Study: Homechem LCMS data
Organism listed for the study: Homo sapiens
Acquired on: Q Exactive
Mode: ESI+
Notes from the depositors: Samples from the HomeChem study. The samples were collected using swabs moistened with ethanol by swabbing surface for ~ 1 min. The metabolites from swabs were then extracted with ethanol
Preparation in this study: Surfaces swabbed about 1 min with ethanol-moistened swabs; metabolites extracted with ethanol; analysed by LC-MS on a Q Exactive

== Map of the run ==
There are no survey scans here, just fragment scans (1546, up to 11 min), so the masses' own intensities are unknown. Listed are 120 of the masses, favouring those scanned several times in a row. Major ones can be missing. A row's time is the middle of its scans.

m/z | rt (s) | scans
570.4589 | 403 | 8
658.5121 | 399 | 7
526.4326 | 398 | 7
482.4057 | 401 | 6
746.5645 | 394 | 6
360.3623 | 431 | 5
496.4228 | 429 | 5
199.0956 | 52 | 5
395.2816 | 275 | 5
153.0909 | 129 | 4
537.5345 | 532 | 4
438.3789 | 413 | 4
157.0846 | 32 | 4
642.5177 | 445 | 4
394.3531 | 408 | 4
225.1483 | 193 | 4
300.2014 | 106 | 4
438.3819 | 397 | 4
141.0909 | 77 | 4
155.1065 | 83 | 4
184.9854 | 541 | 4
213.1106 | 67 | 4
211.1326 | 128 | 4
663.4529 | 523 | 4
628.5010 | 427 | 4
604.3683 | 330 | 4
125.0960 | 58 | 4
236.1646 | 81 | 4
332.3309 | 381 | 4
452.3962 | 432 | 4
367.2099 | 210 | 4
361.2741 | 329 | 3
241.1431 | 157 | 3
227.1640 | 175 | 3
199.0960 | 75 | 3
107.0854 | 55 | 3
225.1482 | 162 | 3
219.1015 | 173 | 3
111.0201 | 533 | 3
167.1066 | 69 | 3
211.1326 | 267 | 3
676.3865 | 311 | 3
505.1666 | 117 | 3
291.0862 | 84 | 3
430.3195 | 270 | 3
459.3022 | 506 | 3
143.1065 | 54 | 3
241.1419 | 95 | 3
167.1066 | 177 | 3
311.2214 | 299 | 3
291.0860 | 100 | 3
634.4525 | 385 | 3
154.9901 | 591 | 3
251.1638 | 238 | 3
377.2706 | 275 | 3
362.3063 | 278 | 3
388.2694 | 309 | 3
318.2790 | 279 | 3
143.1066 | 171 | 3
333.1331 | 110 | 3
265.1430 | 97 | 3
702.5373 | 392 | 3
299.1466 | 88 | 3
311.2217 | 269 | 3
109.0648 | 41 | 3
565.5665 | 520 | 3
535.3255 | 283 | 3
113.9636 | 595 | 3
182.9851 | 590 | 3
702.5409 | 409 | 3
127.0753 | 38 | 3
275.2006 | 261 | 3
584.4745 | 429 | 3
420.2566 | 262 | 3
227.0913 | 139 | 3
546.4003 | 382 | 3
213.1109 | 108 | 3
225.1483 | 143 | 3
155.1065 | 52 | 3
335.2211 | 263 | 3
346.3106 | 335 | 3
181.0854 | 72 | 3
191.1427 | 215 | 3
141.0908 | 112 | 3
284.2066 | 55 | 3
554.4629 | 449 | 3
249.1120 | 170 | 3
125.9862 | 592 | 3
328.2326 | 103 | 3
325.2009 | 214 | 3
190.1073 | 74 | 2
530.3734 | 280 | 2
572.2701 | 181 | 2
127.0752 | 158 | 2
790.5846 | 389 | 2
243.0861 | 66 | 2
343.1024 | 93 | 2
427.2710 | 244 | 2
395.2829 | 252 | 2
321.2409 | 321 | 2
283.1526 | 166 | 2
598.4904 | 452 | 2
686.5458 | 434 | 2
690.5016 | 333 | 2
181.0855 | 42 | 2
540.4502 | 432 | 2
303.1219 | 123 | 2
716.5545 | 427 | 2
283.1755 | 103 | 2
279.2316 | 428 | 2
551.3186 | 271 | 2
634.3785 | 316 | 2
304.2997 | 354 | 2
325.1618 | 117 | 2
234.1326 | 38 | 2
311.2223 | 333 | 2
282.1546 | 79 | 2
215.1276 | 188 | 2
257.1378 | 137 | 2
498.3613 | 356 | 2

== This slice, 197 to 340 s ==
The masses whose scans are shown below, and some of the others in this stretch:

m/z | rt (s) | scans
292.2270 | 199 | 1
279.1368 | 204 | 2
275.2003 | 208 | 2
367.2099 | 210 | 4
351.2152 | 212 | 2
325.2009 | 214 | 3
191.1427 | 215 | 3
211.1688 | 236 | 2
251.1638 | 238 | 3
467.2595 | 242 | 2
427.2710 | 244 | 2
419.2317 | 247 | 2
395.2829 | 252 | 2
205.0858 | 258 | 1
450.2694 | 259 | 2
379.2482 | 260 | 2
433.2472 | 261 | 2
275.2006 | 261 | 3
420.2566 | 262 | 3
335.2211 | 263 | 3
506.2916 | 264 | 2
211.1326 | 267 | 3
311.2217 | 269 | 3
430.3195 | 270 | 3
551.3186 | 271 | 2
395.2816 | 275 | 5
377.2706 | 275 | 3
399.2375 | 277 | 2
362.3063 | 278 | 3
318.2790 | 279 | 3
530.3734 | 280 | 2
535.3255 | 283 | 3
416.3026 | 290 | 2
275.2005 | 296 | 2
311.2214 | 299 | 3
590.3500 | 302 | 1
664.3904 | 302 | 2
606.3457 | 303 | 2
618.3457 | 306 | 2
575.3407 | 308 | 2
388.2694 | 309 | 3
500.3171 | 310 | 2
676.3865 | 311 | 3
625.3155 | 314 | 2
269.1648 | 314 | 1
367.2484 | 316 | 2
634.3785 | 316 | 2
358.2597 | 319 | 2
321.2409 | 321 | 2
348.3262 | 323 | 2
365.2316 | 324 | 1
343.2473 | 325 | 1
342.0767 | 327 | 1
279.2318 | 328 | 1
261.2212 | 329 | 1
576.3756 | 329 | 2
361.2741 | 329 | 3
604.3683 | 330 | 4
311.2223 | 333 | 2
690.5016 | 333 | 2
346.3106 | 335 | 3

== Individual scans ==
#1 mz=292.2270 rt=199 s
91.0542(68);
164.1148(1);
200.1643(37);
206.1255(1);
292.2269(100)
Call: Likely formula C18H29NO2 ([M+H]+, ion C18H30NO2+).
Peaks:
m/z 91.0542 C7H7+
m/z 200.1643 C11H22NO2+ (loss of C7H8)
m/z 292.2269 precursor

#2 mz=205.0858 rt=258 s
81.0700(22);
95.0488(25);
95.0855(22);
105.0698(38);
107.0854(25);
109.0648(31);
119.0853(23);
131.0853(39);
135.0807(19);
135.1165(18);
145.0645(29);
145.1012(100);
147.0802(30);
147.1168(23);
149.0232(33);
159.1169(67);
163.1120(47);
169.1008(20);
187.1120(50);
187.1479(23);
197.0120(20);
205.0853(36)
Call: Best ion formula, uncertain: C12H13O3+.
Peaks:
m/z 81.0700 C6H9+
m/z 95.0488 C6H7O+
m/z 105.0698 C8H9+
m/z 107.0854 C8H11+ (loss of C4H2O3)
m/z 109.0648 C7H9O+ (loss of C5H4O2)
m/z 119.0853 C9H11+ (loss of C3H2O3)
m/z 131.0853 C10H11+ (loss of C2H2O3)
m/z 135.0807 C9H11O+ (loss of C3H2O2)
m/z 145.0645 C10H9O+ (loss of C2H4O2)
m/z 147.0802 C10H11O+ (loss of C2H2O2)
m/z 149.0232 C8H5O3+ (loss of C4H8)
m/z 205.0853 precursor

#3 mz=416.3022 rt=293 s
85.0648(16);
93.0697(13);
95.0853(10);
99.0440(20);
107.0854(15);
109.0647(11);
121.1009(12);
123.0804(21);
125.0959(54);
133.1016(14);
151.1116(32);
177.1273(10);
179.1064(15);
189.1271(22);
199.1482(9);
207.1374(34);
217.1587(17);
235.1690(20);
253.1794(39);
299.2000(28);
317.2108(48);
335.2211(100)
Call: By mass alone: 151.1116 C10H15O+, 133.1016 C10H13+, 125.0959 C8H13O+, 123.0804 C8H11O+, 121.1009 C9H13+, 109.0647 C7H9O+, 107.0854 C8H11+, 99.0440 C5H7O2+, 95.0853 C7H11+, 93.0697 C7H9+, 85.0648 C5H9O+. Formula: undetermined. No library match.

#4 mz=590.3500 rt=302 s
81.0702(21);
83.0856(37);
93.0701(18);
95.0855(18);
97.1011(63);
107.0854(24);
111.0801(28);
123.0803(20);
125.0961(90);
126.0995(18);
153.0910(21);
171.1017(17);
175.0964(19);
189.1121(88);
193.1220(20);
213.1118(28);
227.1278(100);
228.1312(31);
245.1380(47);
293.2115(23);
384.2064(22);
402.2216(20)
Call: By mass alone: 171.1017 C9H15O3+, 125.0961 C8H13O+, 123.0803 C8H11O+, 107.0854 C8H11+, 97.1011 C7H13+, 95.0855 C7H11+, 93.0701 C7H9+, 83.0856 C6H11+, 81.0702 C6H9+. Formula: undetermined. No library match.

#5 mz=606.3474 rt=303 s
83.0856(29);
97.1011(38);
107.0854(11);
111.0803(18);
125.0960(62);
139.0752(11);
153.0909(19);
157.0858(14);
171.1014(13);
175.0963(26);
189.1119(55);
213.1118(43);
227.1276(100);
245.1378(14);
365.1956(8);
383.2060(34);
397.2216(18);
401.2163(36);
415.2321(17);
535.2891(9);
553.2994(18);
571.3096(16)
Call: Best ion formula, uncertain: C29H52NO12+.
Peaks:
m/z 83.0856 C6H11+
m/z 97.1011 C7H13+
m/z 107.0854 C8H11+
m/z 111.0803 C7H11O+
m/z 125.0960 C8H13O+
m/z 139.0752 C8H11O2+
m/z 153.0909 C9H13O2+
m/z 157.0858 C8H13O3+
m/z 171.1014 C9H15O3+
m/z 175.0963 C8H15O4+
m/z 189.1119 C9H17O4+
m/z 213.1118 C11H17O4+
m/z 227.1276 C12H19O4+
m/z 245.1378 C12H21O5+
m/z 383.2060 C20H31O7+
m/z 397.2216 C21H33O7+
m/z 401.2163 C20H33O8+
m/z 415.2321 C21H35O8+
m/z 535.2891 C29H43O9+
m/z 553.2994 C29H45O10+ (loss of 2 H2O + NH3)
m/z 571.3096 C29H47O11+ (loss of H2O + NH3)

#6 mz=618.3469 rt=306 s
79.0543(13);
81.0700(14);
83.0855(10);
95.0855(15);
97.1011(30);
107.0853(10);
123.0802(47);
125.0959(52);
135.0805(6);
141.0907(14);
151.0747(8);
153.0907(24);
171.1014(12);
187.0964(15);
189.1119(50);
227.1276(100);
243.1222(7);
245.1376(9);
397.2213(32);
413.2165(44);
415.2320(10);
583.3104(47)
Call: Neutral losses: H2O + NH3 to 583.3104. Ranked ion formulas (unconfirmed): C30H52NO12+, score 0.50. If C30H52NO12+: fragment formulas: 583.3104 C30H47O11+, 415.2320 C21H35O8+, 413.2165 C21H33O8+, 397.2213 C21H33O7+, 245.1376 C12H21O5+, 243.1222 C12H19O5+, 227.1276 C12H19O4+, 189.1119 C9H17O4+, 187.0964 C9H15O4+, 171.1014 C9H15O3+, 153.0907 C9H13O2+, 151.0747 C9H11O2+, 141.0907 C8H13O2+, 135.0805 C9H11O+, 125.0959 C8H13O+, 123.0802 C8H11O+, 107.0853 C8H11+, 97.1011 C7H13+, 95.0855 C7H11+, 83.0855 C6H11+, 81.0700 C6H9+, 79.0543 C6H7+. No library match.

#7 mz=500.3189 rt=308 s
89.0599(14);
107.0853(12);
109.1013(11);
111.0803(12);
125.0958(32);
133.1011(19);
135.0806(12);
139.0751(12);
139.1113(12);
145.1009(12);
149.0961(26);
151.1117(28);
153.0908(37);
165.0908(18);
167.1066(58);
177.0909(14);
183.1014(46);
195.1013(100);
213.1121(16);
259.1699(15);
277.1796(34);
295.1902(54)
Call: Best ion formula, uncertain: C26H46NO8+. This scan alone may not settle the call.
Peaks:
m/z 89.0599 C4H9O2+
m/z 107.0853 C8H11+
m/z 109.1013 C8H13+
m/z 111.0803 C7H11O+
m/z 125.0958 C8H13O+
m/z 133.1011 C10H13+
m/z 135.0806 C9H11O+
m/z 139.0751 C8H11O2+
m/z 139.1113 C9H15O+
m/z 145.1009 C11H13+
m/z 149.0961 C10H13O+
m/z 151.1117 C10H15O+
m/z 153.0908 C9H13O2+
m/z 165.0908 C10H13O2+
m/z 167.1066 C10H15O2+
m/z 177.0909 C11H13O2+
m/z 183.1014 C10H15O3+
m/z 195.1013 C11H15O3+
m/z 213.1121 C11H17O4+
m/z 259.1699 C17H23O2+
m/z 277.1796 C17H25O3+
m/z 295.1902 C17H27O4+

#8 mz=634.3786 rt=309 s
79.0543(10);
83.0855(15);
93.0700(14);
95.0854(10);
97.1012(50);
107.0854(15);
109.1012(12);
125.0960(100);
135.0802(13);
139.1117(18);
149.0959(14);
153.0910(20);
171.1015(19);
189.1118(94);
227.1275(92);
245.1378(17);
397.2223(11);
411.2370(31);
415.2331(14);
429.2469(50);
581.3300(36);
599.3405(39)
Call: Best ion formula, uncertain: C31H56NO12+.
Peaks:
m/z 79.0543 C6H7+
m/z 83.0855 C6H11+
m/z 93.0700 C7H9+
m/z 95.0854 C7H11+
m/z 97.1012 C7H13+
m/z 107.0854 C8H11+
m/z 109.1012 C8H13+
m/z 125.0960 C8H13O+
m/z 135.0802 C9H11O+
m/z 139.1117 C9H15O+
m/z 149.0959 C10H13O+
m/z 153.0910 C9H13O2+
m/z 171.1015 C9H15O3+
m/z 189.1118 C9H17O4+
m/z 227.1275 C12H19O4+
m/z 245.1378 C12H21O5+
m/z 397.2223 C21H33O7+
m/z 411.2370 C22H35O7+
m/z 415.2331 C21H35O8+
m/z 429.2469 C22H37O8+
m/z 581.3300 C31H49O10+ (loss of 2 H2O + NH3)
m/z 599.3405 C31H51O11+ (loss of H2O + NH3)

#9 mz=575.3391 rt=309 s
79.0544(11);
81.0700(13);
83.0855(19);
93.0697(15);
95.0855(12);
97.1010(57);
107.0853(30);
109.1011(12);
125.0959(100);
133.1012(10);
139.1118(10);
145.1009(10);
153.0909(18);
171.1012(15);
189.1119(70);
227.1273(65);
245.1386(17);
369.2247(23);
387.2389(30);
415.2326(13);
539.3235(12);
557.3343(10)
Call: By mass alone: 145.1009 C11H13+, 139.1118 C9H15O+, 133.1012 C10H13+, 125.0959 C8H13O+, 109.1011 C8H13+, 107.0853 C8H11+, 97.1010 C7H13+, 95.0855 C7H11+, 93.0697 C7H9+, 83.0855 C6H11+, 81.0700 C6H9+, 79.0544 C6H7+. Formula: undetermined. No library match.

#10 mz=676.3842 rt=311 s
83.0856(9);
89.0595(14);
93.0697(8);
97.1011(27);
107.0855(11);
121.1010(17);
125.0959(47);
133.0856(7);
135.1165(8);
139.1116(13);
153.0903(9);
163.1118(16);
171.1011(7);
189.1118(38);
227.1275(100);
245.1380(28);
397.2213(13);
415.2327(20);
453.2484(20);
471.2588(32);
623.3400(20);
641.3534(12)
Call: By mass alone: 163.1118 C11H15O+, 139.1116 C9H15O+, 135.1165 C10H15+, 125.0959 C8H13O+, 121.1010 C9H13+, 107.0855 C8H11+, 97.1011 C7H13+, 93.0697 C7H9+, 89.0595 C4H9O2+, 83.0856 C6H11+. Formula: undetermined. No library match.

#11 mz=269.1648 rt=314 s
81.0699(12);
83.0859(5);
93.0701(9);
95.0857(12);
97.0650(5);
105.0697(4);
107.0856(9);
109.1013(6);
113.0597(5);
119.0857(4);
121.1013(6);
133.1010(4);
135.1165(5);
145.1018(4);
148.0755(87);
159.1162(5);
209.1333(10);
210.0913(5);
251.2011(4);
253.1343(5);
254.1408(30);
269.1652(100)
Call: [M+H]+ of C17H20N2O; best candidate, uncertain: Michler`s ketone, CN(C)c1ccc(C(=O)c2ccc(N(C)C)cc2)cc1. This scan alone may not settle the call.
Peaks:
m/z 81.0699 C6H9+
m/z 83.0859 C6H11+
m/z 93.0701 C7H9+
m/z 95.0857 C7H11+
m/z 97.0650 C6H9O+
m/z 105.0697 C8H9+
m/z 107.0856 C8H11+
m/z 109.1013 C8H13+
m/z 119.0857 C9H11+
m/z 121.1013 C9H13+
m/z 133.1010 C10H13+
m/z 135.1165 C10H15+
m/z 145.1018 C11H13+
m/z 148.0755 C9H10NO+
m/z 159.1162 C12H15+
m/z 210.0913 C14H12NO+ (loss of C3H9N)
m/z 253.1343 C16H17N2O+ (loss of CH4)
m/z 254.1408 C16H18N2O+•
m/z 269.1652 precursor
Chance of each structure for C17H20N2O [M+H]+:
Michler`s ketone, CN(C)c1ccc(C(=O)c2ccc(N(C)C)cc2)cc1, p=0.68
none of these, p=0.32

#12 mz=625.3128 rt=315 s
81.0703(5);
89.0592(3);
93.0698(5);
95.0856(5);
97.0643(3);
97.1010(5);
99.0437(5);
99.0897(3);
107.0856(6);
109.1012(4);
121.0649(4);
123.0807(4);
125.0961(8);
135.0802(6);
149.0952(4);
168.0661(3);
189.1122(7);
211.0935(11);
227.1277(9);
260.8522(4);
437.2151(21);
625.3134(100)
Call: By mass alone: 168.0661 C8H10NO3+, 135.0802 C9H11O+, 125.0961 C8H13O+, 123.0807 C8H11O+, 121.0649 C8H9O+, 109.1012 C8H13+, 107.0856 C8H11+, 97.1010 C7H13+, 95.0856 C7H11+, 93.0698 C7H9+, 89.0592 C4H9O2+, 81.0703 C6H9+. Formula: undetermined. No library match.

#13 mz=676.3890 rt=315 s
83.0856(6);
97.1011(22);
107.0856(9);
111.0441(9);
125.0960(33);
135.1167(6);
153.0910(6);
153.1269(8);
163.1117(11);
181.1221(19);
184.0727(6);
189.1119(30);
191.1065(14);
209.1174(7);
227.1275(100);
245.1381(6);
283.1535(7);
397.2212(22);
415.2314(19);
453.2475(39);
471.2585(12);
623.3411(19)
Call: Best ion formula, uncertain: C33H58NO13+. This ion alone may not settle the call.
Peaks:
m/z 83.0856 C6H11+
m/z 97.1011 C7H13+
m/z 107.0856 C8H11+
m/z 111.0441 C6H7O2+
m/z 125.0960 C8H13O+
m/z 135.1167 C10H15+
m/z 153.0910 C9H13O2+
m/z 153.1269 C10H17O+
m/z 163.1117 C11H15O+
m/z 181.1221 C11H17O2+
m/z 189.1119 C9H17O4+
m/z 191.1065 C12H15O2+
m/z 209.1174 C12H17O3+
m/z 227.1275 C12H19O4+
m/z 245.1381 C12H21O5+
m/z 283.1535 C15H23O5+
m/z 397.2212 C21H33O7+
m/z 415.2314 C21H35O8+
m/z 453.2475 C24H37O8+
m/z 471.2585 C24H39O9+
m/z 623.3411 C33H51O11+ (loss of 2 H2O + NH3)

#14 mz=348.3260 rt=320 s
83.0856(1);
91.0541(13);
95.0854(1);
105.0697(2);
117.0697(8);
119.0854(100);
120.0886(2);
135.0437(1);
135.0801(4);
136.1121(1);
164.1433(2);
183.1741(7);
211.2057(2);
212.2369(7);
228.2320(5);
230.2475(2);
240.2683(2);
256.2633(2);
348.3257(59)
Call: Best ion formula, uncertain: C23H42NO+.
Peaks:
m/z 91.0541 C7H7+
m/z 117.0697 C9H9+
m/z 119.0854 C9H11+
m/z 183.1741 C12H23O+
m/z 212.2369 C14H30N+
m/z 228.2320 C14H30NO+
m/z 348.3257 precursor

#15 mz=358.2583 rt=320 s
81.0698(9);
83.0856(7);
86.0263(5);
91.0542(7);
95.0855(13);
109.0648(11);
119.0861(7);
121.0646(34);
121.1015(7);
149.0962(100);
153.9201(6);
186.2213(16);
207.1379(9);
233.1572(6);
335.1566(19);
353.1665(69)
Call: Best ion formula, uncertain: C19H36NO5+. This ion alone may not settle the call.
Peaks:
m/z 81.0698 C6H9+
m/z 83.0856 C6H11+
m/z 91.0542 C7H7+
m/z 95.0855 C7H11+
m/z 109.0648 C7H9O+
m/z 119.0861 C9H11+
m/z 121.0646 C8H9O+
m/z 121.1015 C9H13+
m/z 149.0962 C10H13O+
m/z 186.2213 C12H28N+

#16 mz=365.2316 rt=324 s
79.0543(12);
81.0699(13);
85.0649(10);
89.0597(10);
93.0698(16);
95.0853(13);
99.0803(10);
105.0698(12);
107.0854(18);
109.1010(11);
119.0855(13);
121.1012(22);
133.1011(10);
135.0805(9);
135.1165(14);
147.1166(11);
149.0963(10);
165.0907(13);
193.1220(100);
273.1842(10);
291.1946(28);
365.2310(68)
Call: Composition C21H33O5+; not identified further.
Peaks:
m/z 79.0543 C6H7+
m/z 81.0699 C6H9+
m/z 85.0649 C5H9O+
m/z 93.0698 C7H9+
m/z 95.0853 C7H11+
m/z 99.0803 C6H11O+
m/z 105.0698 C8H9+
m/z 107.0854 C8H11+
m/z 109.1010 C8H13+
m/z 119.0855 C9H11+
m/z 121.1012 C9H13+
m/z 133.1011 C10H13+
m/z 135.0805 C9H11O+
m/z 135.1165 C10H15+
m/z 147.1166 C11H15+
m/z 149.0963 C10H13O+
m/z 165.0907 C10H13O2+
m/z 193.1220 C12H17O2+
m/z 273.1842 C18H25O2+ (loss of C3H8O3)
m/z 291.1946 C18H27O3+ (loss of C3H6O2)
m/z 365.2310 precursor

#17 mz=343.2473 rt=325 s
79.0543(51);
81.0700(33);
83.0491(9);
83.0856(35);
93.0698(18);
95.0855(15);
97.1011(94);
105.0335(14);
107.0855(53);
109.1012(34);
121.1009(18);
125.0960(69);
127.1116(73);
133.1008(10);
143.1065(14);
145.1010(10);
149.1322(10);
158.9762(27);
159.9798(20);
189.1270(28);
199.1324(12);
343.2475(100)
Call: Composition C19H35O5+; not identified further. This ion alone may not settle the call.
Peaks:
m/z 79.0543 C6H7+
m/z 81.0700 C6H9+
m/z 83.0491 C5H7O+
m/z 83.0856 C6H11+
m/z 93.0698 C7H9+
m/z 95.0855 C7H11+
m/z 97.1011 C7H13+
m/z 105.0335 C7H5O+
m/z 107.0855 C8H11+
m/z 109.1012 C8H13+
m/z 121.1009 C9H13+
m/z 125.0960 C8H13O+
m/z 127.1116 C8H15O+
m/z 133.1008 C10H13+
m/z 143.1065 C8H15O2+
m/z 145.1010 C11H13+
m/z 149.1322 C11H17+
m/z 199.1324 C11H19O3+
m/z 343.2475 precursor

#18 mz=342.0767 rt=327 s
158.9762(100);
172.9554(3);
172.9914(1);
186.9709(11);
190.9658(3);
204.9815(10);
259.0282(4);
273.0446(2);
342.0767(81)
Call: Level 2: Propiconazole | C15H17Cl2N3O2 | [M+H]+ | CCCC1COC(Cn2cncn2)(c2ccc(Cl)cc2Cl)O1.
Peaks:
m/z 158.9762 C7H5Cl2+
m/z 172.9554 C7H3Cl2O+
m/z 172.9914 C8H7Cl2+
m/z 186.9709 C8H5Cl2O+
m/z 190.9658 C7H5Cl2O2+
m/z 204.9815 C8H7Cl2O2+
m/z 259.0282 C12H13Cl2O2+ (*C1(c2ccc(Cl)cc2Cl)OCC(CCC)O1)
m/z 273.0446 C13H15Cl2O2+ (*CC1(c2ccc(Cl)cc2Cl)OCC(CCC)O1)
m/z 342.0767 precursor

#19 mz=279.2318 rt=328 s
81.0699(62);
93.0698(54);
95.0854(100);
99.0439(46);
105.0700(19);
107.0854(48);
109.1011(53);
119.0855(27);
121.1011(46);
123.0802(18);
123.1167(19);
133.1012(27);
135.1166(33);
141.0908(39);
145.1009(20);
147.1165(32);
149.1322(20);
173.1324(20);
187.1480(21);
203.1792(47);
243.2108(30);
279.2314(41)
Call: Composition C18H31O2+; not identified further.
Peaks:
m/z 81.0699 C6H9+
m/z 93.0698 C7H9+
m/z 95.0854 C7H11+
m/z 99.0439 C5H7O2+
m/z 105.0700 C8H9+
m/z 107.0854 C8H11+
m/z 109.1011 C8H13+
m/z 119.0855 C9H11+
m/z 121.1011 C9H13+
m/z 123.0802 C8H11O+
m/z 123.1167 C9H15+
m/z 133.1012 C10H13+
m/z 135.1166 C10H15+
m/z 141.0908 C8H13O2+
m/z 145.1009 C11H13+
m/z 147.1165 C11H15+
m/z 149.1322 C11H17+
m/z 203.1792 C15H23+ (loss of C3H8O2)
m/z 243.2108 C18H27+ (loss of 2 H2O)
m/z 279.2314 precursor

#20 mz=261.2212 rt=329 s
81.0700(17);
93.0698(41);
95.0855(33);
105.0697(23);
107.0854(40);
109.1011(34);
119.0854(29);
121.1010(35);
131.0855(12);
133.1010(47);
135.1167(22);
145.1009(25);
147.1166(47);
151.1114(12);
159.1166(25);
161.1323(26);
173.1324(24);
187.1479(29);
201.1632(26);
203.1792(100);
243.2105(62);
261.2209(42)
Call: Composition C18H29O+; not identified further. Possibly formed in the source.
Peaks:
m/z 81.0700 C6H9+
m/z 93.0698 C7H9+
m/z 95.0855 C7H11+
m/z 105.0697 C8H9+
m/z 107.0854 C8H11+
m/z 109.1011 C8H13+
m/z 119.0854 C9H11+
m/z 121.1010 C9H13+
m/z 131.0855 C10H11+
m/z 133.1010 C10H13+
m/z 135.1167 C10H15+
m/z 145.1009 C11H13+
m/z 147.1166 C11H15+
m/z 151.1114 C10H15O+
m/z 159.1166 C12H15+
m/z 161.1323 C12H17+
m/z 173.1324 C13H17+ (loss of C5H12O)
m/z 187.1479 C14H19+ (loss of C4H10O)
m/z 201.1632 C15H21+ (loss of C3H8O)
m/z 203.1792 C15H23+ (loss of C3H6O)
m/z 243.2105 C18H27+ (loss of H2O)
m/z 261.2209 precursor

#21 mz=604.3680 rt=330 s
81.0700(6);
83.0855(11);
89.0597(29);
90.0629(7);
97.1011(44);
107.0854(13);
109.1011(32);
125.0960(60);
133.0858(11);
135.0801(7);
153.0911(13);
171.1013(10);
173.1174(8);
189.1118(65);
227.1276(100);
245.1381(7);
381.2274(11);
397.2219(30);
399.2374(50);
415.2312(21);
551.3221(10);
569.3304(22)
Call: Best ion formula, uncertain: C30H54NO11+.
Peaks:
m/z 81.0700 C6H9+
m/z 83.0855 C6H11+
m/z 89.0597 C4H9O2+
m/z 97.1011 C7H13+
m/z 107.0854 C8H11+
m/z 109.1011 C8H13+
m/z 125.0960 C8H13O+
m/z 133.0858 C6H13O3+
m/z 135.0801 C9H11O+
m/z 153.0911 C9H13O2+
m/z 171.1013 C9H15O3+
m/z 173.1174 C9H17O3+
m/z 189.1118 C9H17O4+
m/z 227.1276 C12H19O4+
m/z 245.1381 C12H21O5+
m/z 381.2274 C21H33O6+
m/z 397.2219 C21H33O7+
m/z 399.2374 C21H35O7+
m/z 415.2312 C21H35O8+
m/z 551.3221 C30H47O9+ (loss of 2 H2O + NH3)
m/z 569.3304 C30H49O10+ (loss of H2O + NH3)

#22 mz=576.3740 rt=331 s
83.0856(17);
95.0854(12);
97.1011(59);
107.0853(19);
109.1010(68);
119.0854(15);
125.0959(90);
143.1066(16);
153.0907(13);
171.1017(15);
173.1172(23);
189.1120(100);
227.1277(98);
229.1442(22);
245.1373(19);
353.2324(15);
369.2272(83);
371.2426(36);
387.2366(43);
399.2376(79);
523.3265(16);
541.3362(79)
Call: Best ion formula, uncertain: C29H54NO10+.
Peaks:
m/z 83.0856 C6H11+
m/z 95.0854 C7H11+
m/z 97.1011 C7H13+
m/z 107.0853 C8H11+
m/z 109.1010 C8H13+
m/z 119.0854 C9H11+
m/z 125.0959 C8H13O+
m/z 143.1066 C8H15O2+
m/z 153.0907 C9H13O2+
m/z 171.1017 C9H15O3+
m/z 173.1172 C9H17O3+
m/z 189.1120 C9H17O4+
m/z 227.1277 C12H19O4+
m/z 229.1442 C12H21O4+
m/z 245.1373 C12H21O5+
m/z 353.2324 C20H33O5+
m/z 369.2272 C20H33O6+
m/z 371.2426 C20H35O6+
m/z 387.2366 C20H35O7+
m/z 399.2376 C21H35O7+
m/z 523.3265 C29H47O8+ (loss of 2 H2O + NH3)
m/z 541.3362 C29H49O9+ (loss of H2O + NH3)

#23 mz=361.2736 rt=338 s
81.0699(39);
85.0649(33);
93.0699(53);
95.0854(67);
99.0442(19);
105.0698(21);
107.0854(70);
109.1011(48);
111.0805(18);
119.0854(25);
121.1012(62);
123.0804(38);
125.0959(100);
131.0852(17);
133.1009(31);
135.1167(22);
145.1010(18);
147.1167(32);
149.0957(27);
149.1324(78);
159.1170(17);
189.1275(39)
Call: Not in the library, but it fragments like FA 18:4 ethyl ester offset by +56.0262 = +C3H4O. Likely C23H36O3, observed as [M+H]+. Treat the relationship as a lead only.
Peaks:
m/z 81.0699 C6H9+
m/z 85.0649 C5H9O+
m/z 93.0699 C7H9+
m/z 95.0854 C7H11+
m/z 105.0698 C8H9+
m/z 107.0854 C8H11+
m/z 109.1011 C8H13+
m/z 111.0805 C7H11O+
m/z 119.0854 C9H11+
m/z 121.1012 C9H13+
m/z 123.0804 C8H11O+
m/z 125.0959 C8H13O+
m/z 131.0852 C10H11+
m/z 133.1009 C10H13+
m/z 135.1167 C10H15+
m/z 145.1010 C11H13+
m/z 147.1167 C11H15+
m/z 149.0957 C10H13O+
m/z 149.1324 C11H17+
m/z 159.1170 C12H15+
m/z 189.1275 C13H17O+

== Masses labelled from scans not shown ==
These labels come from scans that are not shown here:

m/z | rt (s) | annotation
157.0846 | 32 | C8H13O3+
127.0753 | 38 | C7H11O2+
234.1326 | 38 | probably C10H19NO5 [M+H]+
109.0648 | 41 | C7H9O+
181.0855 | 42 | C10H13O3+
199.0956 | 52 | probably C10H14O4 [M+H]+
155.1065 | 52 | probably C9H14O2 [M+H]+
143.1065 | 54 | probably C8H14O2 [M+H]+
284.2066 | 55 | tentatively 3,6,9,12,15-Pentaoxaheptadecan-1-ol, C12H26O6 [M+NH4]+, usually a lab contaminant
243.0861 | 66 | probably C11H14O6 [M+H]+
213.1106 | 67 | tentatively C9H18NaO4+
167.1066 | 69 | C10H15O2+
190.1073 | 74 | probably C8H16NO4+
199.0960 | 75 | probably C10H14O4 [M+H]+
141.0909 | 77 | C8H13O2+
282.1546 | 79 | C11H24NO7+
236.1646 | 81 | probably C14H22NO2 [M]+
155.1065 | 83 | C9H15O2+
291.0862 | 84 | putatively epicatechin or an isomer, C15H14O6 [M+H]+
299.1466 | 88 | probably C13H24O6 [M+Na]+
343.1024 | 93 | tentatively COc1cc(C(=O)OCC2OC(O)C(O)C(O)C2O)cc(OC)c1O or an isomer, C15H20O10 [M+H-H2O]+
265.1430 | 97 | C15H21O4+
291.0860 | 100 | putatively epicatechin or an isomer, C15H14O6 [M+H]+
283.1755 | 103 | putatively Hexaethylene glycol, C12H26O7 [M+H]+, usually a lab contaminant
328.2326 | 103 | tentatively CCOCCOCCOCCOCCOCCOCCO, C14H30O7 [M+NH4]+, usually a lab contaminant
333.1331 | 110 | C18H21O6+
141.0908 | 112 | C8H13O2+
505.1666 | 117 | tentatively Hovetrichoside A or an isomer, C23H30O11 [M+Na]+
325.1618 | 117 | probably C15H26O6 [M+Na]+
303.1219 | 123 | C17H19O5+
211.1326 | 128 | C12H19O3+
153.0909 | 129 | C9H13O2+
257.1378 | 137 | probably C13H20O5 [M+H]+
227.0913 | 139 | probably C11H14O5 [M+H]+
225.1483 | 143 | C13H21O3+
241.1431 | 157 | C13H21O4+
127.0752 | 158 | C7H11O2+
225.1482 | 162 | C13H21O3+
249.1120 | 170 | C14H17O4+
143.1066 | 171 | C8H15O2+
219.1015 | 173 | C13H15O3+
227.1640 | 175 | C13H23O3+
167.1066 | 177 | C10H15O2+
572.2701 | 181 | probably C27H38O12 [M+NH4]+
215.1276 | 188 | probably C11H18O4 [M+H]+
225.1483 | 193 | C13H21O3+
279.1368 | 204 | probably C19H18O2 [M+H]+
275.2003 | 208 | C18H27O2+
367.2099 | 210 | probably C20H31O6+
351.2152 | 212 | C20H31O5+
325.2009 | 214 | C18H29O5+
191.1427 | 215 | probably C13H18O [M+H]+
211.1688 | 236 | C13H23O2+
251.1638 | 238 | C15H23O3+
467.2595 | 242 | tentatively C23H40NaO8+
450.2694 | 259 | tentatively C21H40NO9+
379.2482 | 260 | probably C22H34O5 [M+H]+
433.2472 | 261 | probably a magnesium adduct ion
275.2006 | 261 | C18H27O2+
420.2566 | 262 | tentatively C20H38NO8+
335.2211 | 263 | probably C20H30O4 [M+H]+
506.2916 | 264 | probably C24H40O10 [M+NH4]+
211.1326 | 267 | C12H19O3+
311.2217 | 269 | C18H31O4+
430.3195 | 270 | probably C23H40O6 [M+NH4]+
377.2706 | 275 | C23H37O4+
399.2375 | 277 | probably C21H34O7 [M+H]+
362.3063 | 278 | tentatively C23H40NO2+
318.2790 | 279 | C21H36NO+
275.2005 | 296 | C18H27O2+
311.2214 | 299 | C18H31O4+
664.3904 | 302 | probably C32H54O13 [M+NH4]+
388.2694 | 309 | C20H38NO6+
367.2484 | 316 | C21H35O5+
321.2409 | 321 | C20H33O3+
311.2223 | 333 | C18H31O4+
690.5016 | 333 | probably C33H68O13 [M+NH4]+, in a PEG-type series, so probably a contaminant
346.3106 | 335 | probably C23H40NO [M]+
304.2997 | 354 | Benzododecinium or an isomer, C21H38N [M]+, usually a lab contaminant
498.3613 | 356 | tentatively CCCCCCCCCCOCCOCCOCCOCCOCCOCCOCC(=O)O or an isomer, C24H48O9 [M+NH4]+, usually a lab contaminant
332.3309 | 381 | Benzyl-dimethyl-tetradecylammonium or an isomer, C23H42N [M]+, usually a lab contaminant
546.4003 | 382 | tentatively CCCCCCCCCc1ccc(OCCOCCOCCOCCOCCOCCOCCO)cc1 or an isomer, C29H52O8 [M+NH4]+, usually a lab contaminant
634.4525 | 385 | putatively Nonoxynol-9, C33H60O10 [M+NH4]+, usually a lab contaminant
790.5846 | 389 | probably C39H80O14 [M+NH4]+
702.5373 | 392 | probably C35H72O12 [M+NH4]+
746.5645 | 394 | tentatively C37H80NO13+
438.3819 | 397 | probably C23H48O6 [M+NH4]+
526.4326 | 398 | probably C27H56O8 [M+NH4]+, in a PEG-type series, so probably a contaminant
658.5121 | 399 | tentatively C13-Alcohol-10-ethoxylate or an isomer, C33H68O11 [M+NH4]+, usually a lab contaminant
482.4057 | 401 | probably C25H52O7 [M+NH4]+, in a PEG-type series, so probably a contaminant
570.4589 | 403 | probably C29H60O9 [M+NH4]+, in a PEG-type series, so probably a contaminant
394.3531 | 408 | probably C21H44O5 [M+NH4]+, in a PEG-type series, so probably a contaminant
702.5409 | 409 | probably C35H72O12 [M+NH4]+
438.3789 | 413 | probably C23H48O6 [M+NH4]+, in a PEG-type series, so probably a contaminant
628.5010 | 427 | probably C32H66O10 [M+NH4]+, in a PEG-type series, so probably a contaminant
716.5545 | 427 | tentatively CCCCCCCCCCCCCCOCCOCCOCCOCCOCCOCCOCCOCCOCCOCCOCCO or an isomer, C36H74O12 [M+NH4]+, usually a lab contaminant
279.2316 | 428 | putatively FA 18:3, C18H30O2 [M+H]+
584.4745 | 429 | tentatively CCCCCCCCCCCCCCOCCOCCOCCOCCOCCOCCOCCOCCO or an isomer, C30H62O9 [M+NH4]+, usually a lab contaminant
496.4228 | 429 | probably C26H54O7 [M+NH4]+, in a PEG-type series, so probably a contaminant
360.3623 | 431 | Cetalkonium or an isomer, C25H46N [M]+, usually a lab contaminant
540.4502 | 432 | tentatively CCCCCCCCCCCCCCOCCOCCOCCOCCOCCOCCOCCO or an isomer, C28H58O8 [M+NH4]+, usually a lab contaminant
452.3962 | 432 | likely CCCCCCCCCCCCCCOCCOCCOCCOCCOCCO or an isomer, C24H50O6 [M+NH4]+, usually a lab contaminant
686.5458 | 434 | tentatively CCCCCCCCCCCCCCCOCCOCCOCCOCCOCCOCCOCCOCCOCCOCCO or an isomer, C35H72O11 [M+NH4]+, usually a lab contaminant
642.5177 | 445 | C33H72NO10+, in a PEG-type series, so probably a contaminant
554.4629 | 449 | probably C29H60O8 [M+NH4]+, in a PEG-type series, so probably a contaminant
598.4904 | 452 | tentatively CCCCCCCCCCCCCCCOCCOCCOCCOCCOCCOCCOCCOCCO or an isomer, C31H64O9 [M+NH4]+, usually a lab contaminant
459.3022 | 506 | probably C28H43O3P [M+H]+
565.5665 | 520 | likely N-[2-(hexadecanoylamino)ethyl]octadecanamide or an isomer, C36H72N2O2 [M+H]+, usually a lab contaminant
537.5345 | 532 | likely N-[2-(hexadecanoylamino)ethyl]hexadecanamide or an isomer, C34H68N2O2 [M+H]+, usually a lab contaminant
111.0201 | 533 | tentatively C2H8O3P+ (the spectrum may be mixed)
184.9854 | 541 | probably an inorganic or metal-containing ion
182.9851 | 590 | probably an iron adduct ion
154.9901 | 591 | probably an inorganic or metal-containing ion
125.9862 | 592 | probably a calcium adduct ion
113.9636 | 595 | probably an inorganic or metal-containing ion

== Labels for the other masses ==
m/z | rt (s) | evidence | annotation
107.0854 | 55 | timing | probably [M+H-2H2O]+ of the molecule that gives 143.1065 (C8H14O2)
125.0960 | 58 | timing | probably [M+H-H2O]+ of the molecule that gives 143.1065 (C8H14O2)
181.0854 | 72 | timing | probably [M+H-H2O]+ of the molecule that gives 199.0960 (C10H14O4)
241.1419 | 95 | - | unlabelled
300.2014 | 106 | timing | probably [M+NH4]+ of the molecule that gives 283.1755 (putatively Hexaethylene glycol), usually a lab contaminant
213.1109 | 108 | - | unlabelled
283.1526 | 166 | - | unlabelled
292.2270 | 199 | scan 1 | probably C18H29NO2 [M+H]+
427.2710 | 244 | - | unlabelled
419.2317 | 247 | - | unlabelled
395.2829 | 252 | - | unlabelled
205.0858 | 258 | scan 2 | tentatively C12H13O3+
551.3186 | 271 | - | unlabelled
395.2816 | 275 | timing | probably [M+H-H2O]+ of the molecule that gives 430.3195 (C23H40O6)
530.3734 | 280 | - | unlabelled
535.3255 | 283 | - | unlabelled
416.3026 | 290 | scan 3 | unlabelled
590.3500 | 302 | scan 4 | unlabelled
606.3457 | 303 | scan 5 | tentatively C29H52NO12+
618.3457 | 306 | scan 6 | unlabelled
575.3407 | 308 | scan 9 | unlabelled
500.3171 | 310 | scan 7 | tentatively C26H46NO8+
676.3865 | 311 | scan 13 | tentatively C33H58NO13+
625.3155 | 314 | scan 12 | unlabelled
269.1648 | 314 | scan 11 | tentatively Michler`s ketone, C17H20N2O [M+H]+, usually a lab contaminant
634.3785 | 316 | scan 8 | tentatively C31H56NO12+
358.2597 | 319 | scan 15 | tentatively C19H36NO5+
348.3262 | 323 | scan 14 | tentatively C23H42NO+
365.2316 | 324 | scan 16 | C21H33O5+
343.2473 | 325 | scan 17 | probably C19H35O5+
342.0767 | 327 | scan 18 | putatively Propiconazole, C15H17Cl2N3O2 [M+H]+
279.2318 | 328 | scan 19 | C18H31O2+
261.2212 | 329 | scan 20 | C18H29O+
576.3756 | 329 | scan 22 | tentatively C29H54NO10+
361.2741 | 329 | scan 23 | probably C23H36O3 [M+H]+
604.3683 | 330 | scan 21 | tentatively C30H54NO11+
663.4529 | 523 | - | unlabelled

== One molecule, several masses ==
- At 54 s, 3 masses probably come from one molecule, C8H14O2: 143.1065 [M+H]+, 125.0960 [M+H-H2O]+ and 107.0854 [M+H-2H2O]+.
- At 75 s, 2 masses probably come from one molecule, C10H14O4: 199.0960 [M+H]+ and 181.0854 [M+H-H2O]+.
- At 103 s, 2 masses probably come from one molecule, putatively Hexaethylene glycol (C12H26O7), usually a lab contaminant: 283.1755 [M+H]+ and 300.2014 [M+NH4]+.
- At 270 s, 2 masses probably come from one molecule, C23H40O6: 430.3195 [M+NH4]+ and 395.2816 [M+H-H2O]+.